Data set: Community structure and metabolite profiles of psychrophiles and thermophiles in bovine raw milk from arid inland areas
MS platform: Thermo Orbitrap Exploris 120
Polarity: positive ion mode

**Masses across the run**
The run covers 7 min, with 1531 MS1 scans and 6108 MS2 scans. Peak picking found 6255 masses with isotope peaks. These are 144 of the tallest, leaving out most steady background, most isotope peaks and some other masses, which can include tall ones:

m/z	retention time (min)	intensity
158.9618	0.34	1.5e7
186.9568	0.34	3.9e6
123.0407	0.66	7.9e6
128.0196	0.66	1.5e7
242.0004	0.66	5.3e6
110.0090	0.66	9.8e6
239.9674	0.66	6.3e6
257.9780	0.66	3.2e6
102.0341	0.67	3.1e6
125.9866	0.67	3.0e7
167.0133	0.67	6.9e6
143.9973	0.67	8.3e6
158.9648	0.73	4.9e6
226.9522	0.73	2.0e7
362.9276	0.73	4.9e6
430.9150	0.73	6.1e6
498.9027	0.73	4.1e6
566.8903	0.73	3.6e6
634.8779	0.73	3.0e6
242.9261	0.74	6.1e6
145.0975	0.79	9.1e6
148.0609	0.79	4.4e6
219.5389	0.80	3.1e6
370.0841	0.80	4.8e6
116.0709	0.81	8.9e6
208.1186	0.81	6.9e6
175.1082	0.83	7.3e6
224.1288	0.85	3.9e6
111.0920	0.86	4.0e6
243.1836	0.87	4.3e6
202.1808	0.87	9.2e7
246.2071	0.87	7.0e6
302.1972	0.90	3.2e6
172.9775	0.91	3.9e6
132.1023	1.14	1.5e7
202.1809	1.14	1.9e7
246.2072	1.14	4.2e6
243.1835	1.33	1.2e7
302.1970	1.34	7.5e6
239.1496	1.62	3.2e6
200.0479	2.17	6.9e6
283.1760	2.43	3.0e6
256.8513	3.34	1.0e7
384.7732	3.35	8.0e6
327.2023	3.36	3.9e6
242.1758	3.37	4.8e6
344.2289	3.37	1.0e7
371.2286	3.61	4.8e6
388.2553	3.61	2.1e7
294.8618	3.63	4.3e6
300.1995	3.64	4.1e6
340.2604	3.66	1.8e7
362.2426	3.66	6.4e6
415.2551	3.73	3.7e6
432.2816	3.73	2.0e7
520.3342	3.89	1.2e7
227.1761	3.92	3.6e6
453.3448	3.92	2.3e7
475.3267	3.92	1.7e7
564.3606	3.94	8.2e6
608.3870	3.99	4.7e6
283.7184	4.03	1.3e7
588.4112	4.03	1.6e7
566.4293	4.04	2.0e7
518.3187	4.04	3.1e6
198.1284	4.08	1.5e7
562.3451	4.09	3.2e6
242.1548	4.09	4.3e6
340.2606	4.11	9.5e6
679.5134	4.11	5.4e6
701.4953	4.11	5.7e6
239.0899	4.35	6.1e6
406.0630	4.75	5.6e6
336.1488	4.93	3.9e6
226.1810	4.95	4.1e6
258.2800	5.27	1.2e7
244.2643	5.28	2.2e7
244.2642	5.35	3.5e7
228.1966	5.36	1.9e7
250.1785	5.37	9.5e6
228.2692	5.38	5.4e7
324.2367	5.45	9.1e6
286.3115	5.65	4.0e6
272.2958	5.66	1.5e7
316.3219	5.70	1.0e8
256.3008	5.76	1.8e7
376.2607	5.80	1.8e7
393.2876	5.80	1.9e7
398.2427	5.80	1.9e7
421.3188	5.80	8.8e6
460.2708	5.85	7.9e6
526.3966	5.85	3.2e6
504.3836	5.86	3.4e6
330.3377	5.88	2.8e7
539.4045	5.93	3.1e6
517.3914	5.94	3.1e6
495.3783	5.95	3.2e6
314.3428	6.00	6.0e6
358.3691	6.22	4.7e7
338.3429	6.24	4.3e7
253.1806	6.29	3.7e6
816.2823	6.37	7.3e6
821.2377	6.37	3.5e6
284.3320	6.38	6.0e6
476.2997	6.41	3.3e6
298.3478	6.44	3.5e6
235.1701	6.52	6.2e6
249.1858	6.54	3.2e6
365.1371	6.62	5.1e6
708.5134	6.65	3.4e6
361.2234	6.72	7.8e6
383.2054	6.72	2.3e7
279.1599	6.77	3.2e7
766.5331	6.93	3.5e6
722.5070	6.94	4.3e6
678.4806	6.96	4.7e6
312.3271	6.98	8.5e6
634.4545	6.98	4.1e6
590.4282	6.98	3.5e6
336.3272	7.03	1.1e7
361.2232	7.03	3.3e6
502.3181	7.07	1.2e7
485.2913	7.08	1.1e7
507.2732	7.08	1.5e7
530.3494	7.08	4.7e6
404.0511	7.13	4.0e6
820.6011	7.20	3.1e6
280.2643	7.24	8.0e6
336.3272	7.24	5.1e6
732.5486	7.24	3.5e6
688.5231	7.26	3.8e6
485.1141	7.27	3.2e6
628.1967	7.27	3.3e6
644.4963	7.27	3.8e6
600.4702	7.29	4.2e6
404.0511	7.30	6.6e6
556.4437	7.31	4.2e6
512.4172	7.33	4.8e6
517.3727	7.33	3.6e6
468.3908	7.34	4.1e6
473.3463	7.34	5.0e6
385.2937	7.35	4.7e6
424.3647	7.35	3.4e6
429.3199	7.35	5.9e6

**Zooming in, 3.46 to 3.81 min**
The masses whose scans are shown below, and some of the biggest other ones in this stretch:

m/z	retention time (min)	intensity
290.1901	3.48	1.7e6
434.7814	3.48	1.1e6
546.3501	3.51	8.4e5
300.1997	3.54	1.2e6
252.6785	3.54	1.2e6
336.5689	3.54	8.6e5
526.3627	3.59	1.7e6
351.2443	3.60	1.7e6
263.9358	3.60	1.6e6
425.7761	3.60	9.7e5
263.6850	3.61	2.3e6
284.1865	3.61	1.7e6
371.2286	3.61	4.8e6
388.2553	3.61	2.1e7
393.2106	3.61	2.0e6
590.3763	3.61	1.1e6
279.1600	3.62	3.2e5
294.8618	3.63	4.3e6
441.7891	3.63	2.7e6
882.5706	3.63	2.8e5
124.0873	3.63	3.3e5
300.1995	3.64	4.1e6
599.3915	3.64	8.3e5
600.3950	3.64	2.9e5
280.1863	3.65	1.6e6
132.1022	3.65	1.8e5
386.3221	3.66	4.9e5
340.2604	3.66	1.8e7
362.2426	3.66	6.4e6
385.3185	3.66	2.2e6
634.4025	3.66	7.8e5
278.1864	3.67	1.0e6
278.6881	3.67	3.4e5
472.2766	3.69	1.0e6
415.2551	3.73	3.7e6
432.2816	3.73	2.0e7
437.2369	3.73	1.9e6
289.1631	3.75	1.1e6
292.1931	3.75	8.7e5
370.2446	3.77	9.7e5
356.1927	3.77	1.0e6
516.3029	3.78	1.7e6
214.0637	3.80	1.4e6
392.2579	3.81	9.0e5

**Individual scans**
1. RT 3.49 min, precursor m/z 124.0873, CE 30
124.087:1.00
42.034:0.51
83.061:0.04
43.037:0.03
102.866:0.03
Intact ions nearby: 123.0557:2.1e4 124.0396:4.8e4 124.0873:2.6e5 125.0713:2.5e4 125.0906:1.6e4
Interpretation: C6H10N3+; most likely C6H9N3 as [M+H]+. No structure assigned. Confidence 0.91.
Peak assignments:
  42.034: C2H4N+ loss of C4H6N2
  83.061: C4H7N2+ loss of C2H3N
  124.087: C6H10N3+ (precursor)
Chance of each structure for C6H9N3 [M+H]+:
  2,4,6-trimethyl-1,3,5-triazine, Cc1nc(C)nc(C)n1: 43%
  3,3'-Iminobispropanenitrile, N#CCCNCCC#N: 10%
  2,5-dimethylpyrimidin-4-amine, Cc1ncc(C)c(N)n1: 3%
  not listed: 44%

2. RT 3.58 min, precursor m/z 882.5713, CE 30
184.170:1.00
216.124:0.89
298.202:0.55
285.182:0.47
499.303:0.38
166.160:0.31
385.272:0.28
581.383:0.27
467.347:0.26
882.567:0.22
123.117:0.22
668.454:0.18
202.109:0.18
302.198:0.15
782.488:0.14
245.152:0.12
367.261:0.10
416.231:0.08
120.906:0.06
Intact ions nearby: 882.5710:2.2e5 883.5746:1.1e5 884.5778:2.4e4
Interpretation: Low-mass fragments fit 166.160 C11H20N+, 123.117 C9H15+.

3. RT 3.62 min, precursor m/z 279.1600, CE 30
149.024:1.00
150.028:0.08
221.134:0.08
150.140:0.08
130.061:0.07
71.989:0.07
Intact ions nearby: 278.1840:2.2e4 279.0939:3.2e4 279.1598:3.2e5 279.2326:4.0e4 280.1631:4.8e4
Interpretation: C16H23O4+; most likely C16H22O4 as [M+H]+. No structure assigned. Confidence 0.95.
Peak assignments:
  149.024: C8H5O3+ loss of C8H18O

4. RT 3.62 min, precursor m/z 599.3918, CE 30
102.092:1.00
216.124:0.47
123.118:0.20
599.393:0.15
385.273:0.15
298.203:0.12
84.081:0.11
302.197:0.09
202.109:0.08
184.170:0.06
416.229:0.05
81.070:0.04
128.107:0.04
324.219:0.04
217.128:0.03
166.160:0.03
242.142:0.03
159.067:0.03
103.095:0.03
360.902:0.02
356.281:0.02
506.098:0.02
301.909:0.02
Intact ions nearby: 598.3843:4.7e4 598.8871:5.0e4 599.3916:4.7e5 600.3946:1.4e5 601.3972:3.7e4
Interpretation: Low-mass fragments fit 123.118 C9H15+, 102.092 C5H12NO+, 84.081 C5H10N+.

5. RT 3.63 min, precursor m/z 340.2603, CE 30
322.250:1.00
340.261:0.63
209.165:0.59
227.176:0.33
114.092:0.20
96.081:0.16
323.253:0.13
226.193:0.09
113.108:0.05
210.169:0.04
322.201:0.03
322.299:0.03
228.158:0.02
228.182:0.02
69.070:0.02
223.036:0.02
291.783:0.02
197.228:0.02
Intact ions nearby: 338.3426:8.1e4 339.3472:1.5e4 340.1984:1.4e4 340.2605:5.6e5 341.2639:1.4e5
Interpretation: Composition C18H34N3O3+; not identified further. Confidence 0.99.
Peak assignments:
  96.081: C6H10N+
  113.108: C6H13N2+
  114.092: C6H12NO+
  209.165: C12H21N2O+ loss of C6H13NO2
  227.176: C12H23N2O2+ loss of C6H11NO
  322.250: C18H32N3O2+ loss of H2O
  340.261: C18H34N3O3+ (precursor)

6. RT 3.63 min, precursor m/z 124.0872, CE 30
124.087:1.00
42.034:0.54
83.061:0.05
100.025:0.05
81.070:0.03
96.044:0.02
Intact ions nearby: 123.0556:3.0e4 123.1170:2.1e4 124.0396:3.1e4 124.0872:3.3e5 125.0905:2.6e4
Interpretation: C6H10N3+; most likely C6H9N3 as [M+H]+. No structure assigned. Confidence 0.92.
Peak assignments:
  42.034: C2H4N+ loss of C4H6N2
  83.061: C4H7N2+ loss of C2H3N
  124.087: C6H10N3+ (precursor)
Chance of each structure for C6H9N3 [M+H]+:
  2,4,6-trimethyl-1,3,5-triazine, Cc1nc(C)nc(C)n1: 43%
  3,3'-Iminobispropanenitrile, N#CCCNCCC#N: 10%
  2,5-dimethylpyrimidin-4-amine, Cc1ncc(C)c(N)n1: 3%
  not listed: 44%

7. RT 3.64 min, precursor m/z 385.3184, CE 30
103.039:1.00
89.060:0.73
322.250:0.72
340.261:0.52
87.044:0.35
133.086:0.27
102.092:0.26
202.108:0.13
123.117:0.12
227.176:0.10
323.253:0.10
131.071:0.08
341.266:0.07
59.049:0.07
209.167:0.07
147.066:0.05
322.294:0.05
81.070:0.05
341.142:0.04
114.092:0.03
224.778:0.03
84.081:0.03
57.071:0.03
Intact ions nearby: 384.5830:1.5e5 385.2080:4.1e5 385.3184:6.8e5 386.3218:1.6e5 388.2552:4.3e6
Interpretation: Tentative composition C20H41N4O3+. This spectrum alone may not be enough to confirm it. Confidence 0.73. The spectrum may be mixed.
Peak assignments:
  59.049: C3H7O+
  81.070: C6H9+
  87.044: C4H7O2+
  102.092: C5H12NO+
  103.039: C4H7O3+
  123.117: C9H15+
  131.071: C6H11O3+
  227.176: C12H23N2O2+ loss of C8H18N2O
  322.250: C18H32N3O2+
  340.261: C18H34N3O3+ loss of C2H7N
Chance of each structure for C20H40N4O3 [M+H]+:
  CC(=O)NCCCCCCNC(=O)CCCCC(=O)NCCCCCCN (in silico): 12%
  not listed: 88%

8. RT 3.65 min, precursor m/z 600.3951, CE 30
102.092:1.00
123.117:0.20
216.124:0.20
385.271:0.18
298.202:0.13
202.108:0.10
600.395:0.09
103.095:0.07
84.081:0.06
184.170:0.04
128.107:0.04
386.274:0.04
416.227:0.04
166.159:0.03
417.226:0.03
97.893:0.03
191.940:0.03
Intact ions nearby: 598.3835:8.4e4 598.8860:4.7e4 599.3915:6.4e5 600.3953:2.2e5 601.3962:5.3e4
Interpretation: Low-mass fragments fit 123.117 C9H15+, 102.092 C5H12NO+, 84.081 C5H10N+.

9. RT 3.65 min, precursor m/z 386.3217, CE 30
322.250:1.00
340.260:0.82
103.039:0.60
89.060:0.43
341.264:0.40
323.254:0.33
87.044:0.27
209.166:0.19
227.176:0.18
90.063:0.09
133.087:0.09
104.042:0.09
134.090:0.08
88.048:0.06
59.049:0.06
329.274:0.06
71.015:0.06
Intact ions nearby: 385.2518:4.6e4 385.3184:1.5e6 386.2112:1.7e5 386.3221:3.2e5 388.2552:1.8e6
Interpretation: Low-mass fragments fit 103.039 C4H7O3+, 89.060 C4H9O2+, 87.044 C4H7O2+, 59.049 C3H7O+. Often a marker: 89.060 (polyethylene glycol unit); isomers are possible.

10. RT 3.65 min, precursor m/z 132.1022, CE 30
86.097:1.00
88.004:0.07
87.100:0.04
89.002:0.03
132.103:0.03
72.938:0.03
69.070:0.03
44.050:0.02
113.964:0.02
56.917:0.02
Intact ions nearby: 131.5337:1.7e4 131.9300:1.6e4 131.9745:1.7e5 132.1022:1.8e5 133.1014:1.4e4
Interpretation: C6H14NO2+; most likely C6H13NO2 as [M+H]+. No structure assigned. Confidence 0.97.
Peak assignments:
  86.097: C5H12N+ loss of CH2O2
  132.103: C6H14NO2+ (precursor)
Chance of each structure for C6H13NO2 [M+H]+:
  Leucine, CC(C)CC(N)C(=O)O: 13%
  Isoleucine, CCC(C)C(N)C(=O)O: 6%
  Norleucine, CCCCC(N)C(=O)O: 4%
  not listed: 77%

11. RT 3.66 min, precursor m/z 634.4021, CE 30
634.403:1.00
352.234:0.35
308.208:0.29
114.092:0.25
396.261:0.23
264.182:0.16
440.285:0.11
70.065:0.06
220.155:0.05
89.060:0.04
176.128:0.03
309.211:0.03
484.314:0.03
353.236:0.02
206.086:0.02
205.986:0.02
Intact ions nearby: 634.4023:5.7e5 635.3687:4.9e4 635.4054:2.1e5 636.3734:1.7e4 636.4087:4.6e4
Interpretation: Tentative composition C28H60NO14+. Confidence 0.59.
Peak assignments:
  70.065: C4H8N+
  89.060: C4H9O2+
  114.092: C6H12NO+
  176.128: C8H18NO3+
  220.155: C10H22NO4+
  264.182: C12H26NO5+
  308.208: C14H30NO6+
  352.234: C16H34NO7+
  396.261: C18H38NO8+
  484.314: C22H46NO10+ loss of C6H14O4
  634.403: C28H60NO14+ (precursor)
Chance of each structure for C28H59NO14 [M+H]+:
  NCCOCCOCCOCCOCCOCCOCCOCCOCCOCCOCCOCCOCCOCCO: 6%
  OCCOCCOCCOCCOCCOCCOCCNCCOCCOCCOCCOCCOCCOCCO: 6%
  OCCOCCOCCOCCOCCOCCNCCOCCOCCOCCOCCOCCOCCOCCO: 5%
  not listed: 83%

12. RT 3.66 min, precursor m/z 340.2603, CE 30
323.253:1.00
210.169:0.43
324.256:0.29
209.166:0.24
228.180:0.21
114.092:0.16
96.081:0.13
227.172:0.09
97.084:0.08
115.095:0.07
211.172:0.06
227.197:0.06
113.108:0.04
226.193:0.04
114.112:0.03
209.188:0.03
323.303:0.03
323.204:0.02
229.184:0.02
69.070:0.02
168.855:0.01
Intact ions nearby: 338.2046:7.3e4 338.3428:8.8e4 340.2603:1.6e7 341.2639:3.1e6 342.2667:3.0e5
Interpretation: Composition C18H34N3O3+; not identified further. A better scan would help confirm this. Some main peaks are unassigned, so the spectrum may be mixed.

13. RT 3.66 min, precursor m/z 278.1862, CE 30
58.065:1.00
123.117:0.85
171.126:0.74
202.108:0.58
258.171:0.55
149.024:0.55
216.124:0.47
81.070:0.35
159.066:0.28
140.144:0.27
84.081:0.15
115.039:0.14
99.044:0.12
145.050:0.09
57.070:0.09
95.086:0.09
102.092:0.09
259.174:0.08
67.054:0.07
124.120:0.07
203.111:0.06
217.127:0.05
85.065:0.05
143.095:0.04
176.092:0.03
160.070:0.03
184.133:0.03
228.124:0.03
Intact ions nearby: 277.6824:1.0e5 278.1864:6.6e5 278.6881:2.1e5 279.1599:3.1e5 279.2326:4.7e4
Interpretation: Reads as multiply charged ion. This ion alone may not settle the call. Confidence 0.90.

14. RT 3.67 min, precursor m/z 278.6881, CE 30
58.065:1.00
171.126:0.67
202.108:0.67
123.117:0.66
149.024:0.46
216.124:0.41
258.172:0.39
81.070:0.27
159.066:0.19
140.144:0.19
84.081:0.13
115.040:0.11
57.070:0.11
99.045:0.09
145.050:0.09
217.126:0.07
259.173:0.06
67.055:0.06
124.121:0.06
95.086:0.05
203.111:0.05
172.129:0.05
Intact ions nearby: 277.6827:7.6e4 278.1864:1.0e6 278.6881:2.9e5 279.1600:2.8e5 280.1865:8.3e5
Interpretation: Low-mass fragments fit 67.055 C5H7+, 58.065 C3H8N+, 57.070 C4H9+. The spectrum may be mixed.

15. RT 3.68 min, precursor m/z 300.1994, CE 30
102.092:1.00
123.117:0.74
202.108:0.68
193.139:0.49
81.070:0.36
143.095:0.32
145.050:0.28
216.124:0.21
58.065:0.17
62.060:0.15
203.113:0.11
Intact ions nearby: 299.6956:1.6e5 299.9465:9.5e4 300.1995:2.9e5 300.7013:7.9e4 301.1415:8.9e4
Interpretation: Reads as multiply charged ion. This ion alone may not settle the call. Confidence 0.90. The spectrum may be mixed.

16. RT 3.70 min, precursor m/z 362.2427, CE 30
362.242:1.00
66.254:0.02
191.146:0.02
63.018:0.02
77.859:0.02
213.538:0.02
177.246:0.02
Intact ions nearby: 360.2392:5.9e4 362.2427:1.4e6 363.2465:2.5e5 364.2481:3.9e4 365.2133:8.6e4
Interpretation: Tentative composition C18H33N3NaO3+. This ion alone may not settle the call.

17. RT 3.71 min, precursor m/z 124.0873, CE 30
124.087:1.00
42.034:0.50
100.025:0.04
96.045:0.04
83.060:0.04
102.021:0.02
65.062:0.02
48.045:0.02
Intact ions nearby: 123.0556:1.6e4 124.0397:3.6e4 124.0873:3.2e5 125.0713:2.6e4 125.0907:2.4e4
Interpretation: C6H10N3+; most likely C6H9N3 as [M+H]+. No structure assigned. Confidence 0.91.
Peak assignments:
  42.034: C2H4N+ loss of C4H6N2
  83.060: C4H7N2+ loss of C2H3N
  124.087: C6H10N3+ (precursor)
Chance of each structure for C6H9N3 [M+H]+:
  2,4,6-trimethyl-1,3,5-triazine, Cc1nc(C)nc(C)n1: 43%
  3,3'-Iminobispropanenitrile, N#CCCNCCC#N: 10%
  2,5-dimethylpyrimidin-4-amine, Cc1ncc(C)c(N)n1: 3%
  not listed: 44%

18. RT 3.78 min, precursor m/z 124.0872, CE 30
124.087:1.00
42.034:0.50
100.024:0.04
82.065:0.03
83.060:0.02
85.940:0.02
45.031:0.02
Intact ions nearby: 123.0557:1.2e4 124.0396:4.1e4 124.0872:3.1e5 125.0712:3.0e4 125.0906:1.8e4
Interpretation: C6H10N3+; most likely C6H9N3 as [M+H]+. No structure assigned. Confidence 0.91.
Peak assignments:
  42.034: C2H4N+ loss of C4H6N2
  82.065: C5H8N+ loss of CH2N2
  83.060: C4H7N2+ loss of C2H3N
  124.087: C6H10N3+ (precursor)
Chance of each structure for C6H9N3 [M+H]+:
  2,4,6-trimethyl-1,3,5-triazine, Cc1nc(C)nc(C)n1: 43%
  3,3'-Iminobispropanenitrile, N#CCCNCCC#N: 10%
  2,5-dimethylpyrimidin-4-amine, Cc1ncc(C)c(N)n1: 3%
  not listed: 44%

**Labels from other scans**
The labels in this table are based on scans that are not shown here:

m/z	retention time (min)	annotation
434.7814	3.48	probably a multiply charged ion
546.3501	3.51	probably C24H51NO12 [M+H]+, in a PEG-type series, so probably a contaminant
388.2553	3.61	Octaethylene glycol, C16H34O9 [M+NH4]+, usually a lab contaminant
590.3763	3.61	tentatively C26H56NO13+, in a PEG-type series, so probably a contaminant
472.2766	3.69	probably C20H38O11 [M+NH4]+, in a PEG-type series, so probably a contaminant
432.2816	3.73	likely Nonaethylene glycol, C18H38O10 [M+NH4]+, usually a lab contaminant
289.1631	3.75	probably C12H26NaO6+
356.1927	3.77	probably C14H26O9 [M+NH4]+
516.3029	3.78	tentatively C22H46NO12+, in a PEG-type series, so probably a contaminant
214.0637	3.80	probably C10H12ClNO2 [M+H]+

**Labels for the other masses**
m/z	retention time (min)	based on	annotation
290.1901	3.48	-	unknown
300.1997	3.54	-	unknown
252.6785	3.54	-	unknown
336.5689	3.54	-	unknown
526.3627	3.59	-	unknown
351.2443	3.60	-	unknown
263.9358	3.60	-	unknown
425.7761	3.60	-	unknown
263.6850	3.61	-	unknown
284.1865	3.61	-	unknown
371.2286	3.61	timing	probably [M+H]+ of the molecule that gives 388.2553 (Octaethylene glycol), usually a lab contaminant
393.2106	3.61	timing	probably [M+Na]+ of the molecule that gives 388.2553 (Octaethylene glycol), usually a lab contaminant
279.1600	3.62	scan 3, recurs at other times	probably C16H22O4 [M+H]+ (perhaps background, or a peak's tail)
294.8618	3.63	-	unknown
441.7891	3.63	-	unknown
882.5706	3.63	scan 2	unknown
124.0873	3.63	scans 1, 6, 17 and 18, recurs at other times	probably C6H9N3 [M+H]+ (perhaps background, or a peak's tail)
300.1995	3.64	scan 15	probably a multiply charged ion
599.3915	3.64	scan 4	unknown
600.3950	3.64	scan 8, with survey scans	probably an isotope peak of 599.3915
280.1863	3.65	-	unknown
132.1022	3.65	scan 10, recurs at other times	probably C6H13NO2 [M+H]+ (perhaps background, or a peak's tail)
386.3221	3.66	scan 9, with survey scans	probably an isotope peak of 385.3185
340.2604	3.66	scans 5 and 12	C18H34N3O3+
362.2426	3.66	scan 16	tentatively C18H33N3NaO3+
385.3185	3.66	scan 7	tentatively C20H41N4O3+ (the spectrum may be mixed)
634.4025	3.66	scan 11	tentatively C28H60NO14+, in a PEG-type series, so probably a contaminant
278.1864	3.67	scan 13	probably a multiply charged ion
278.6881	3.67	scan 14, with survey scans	probably an isotope peak of 278.1864
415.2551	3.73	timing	probably [M+H]+ of the molecule that gives 432.2816 (likely Nonaethylene glycol), usually a lab contaminant
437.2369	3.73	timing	probably [M+Na]+ of the molecule that gives 432.2816 (likely Nonaethylene glycol), usually a lab contaminant
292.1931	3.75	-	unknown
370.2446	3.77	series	likely a PEG-type polymer or detergent, in a series 44.026 Da apart in neutral mass
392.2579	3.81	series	likely a PEG-type polymer or detergent, in a series 44.026 Da apart in neutral mass

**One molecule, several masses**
- At 3.61 min, 3 masses probably come from one molecule, Octaethylene glycol (C16H34O9), usually a lab contaminant: 388.2553 [M+NH4]+, 371.2286 [M+H]+ and 393.2106 [M+Na]+.
- At 3.73 min, 3 masses probably come from one molecule, likely Nonaethylene glycol (C18H38O10), usually a lab contaminant: 432.2816 [M+NH4]+, 415.2551 [M+H]+ and 437.2369 [M+Na]+.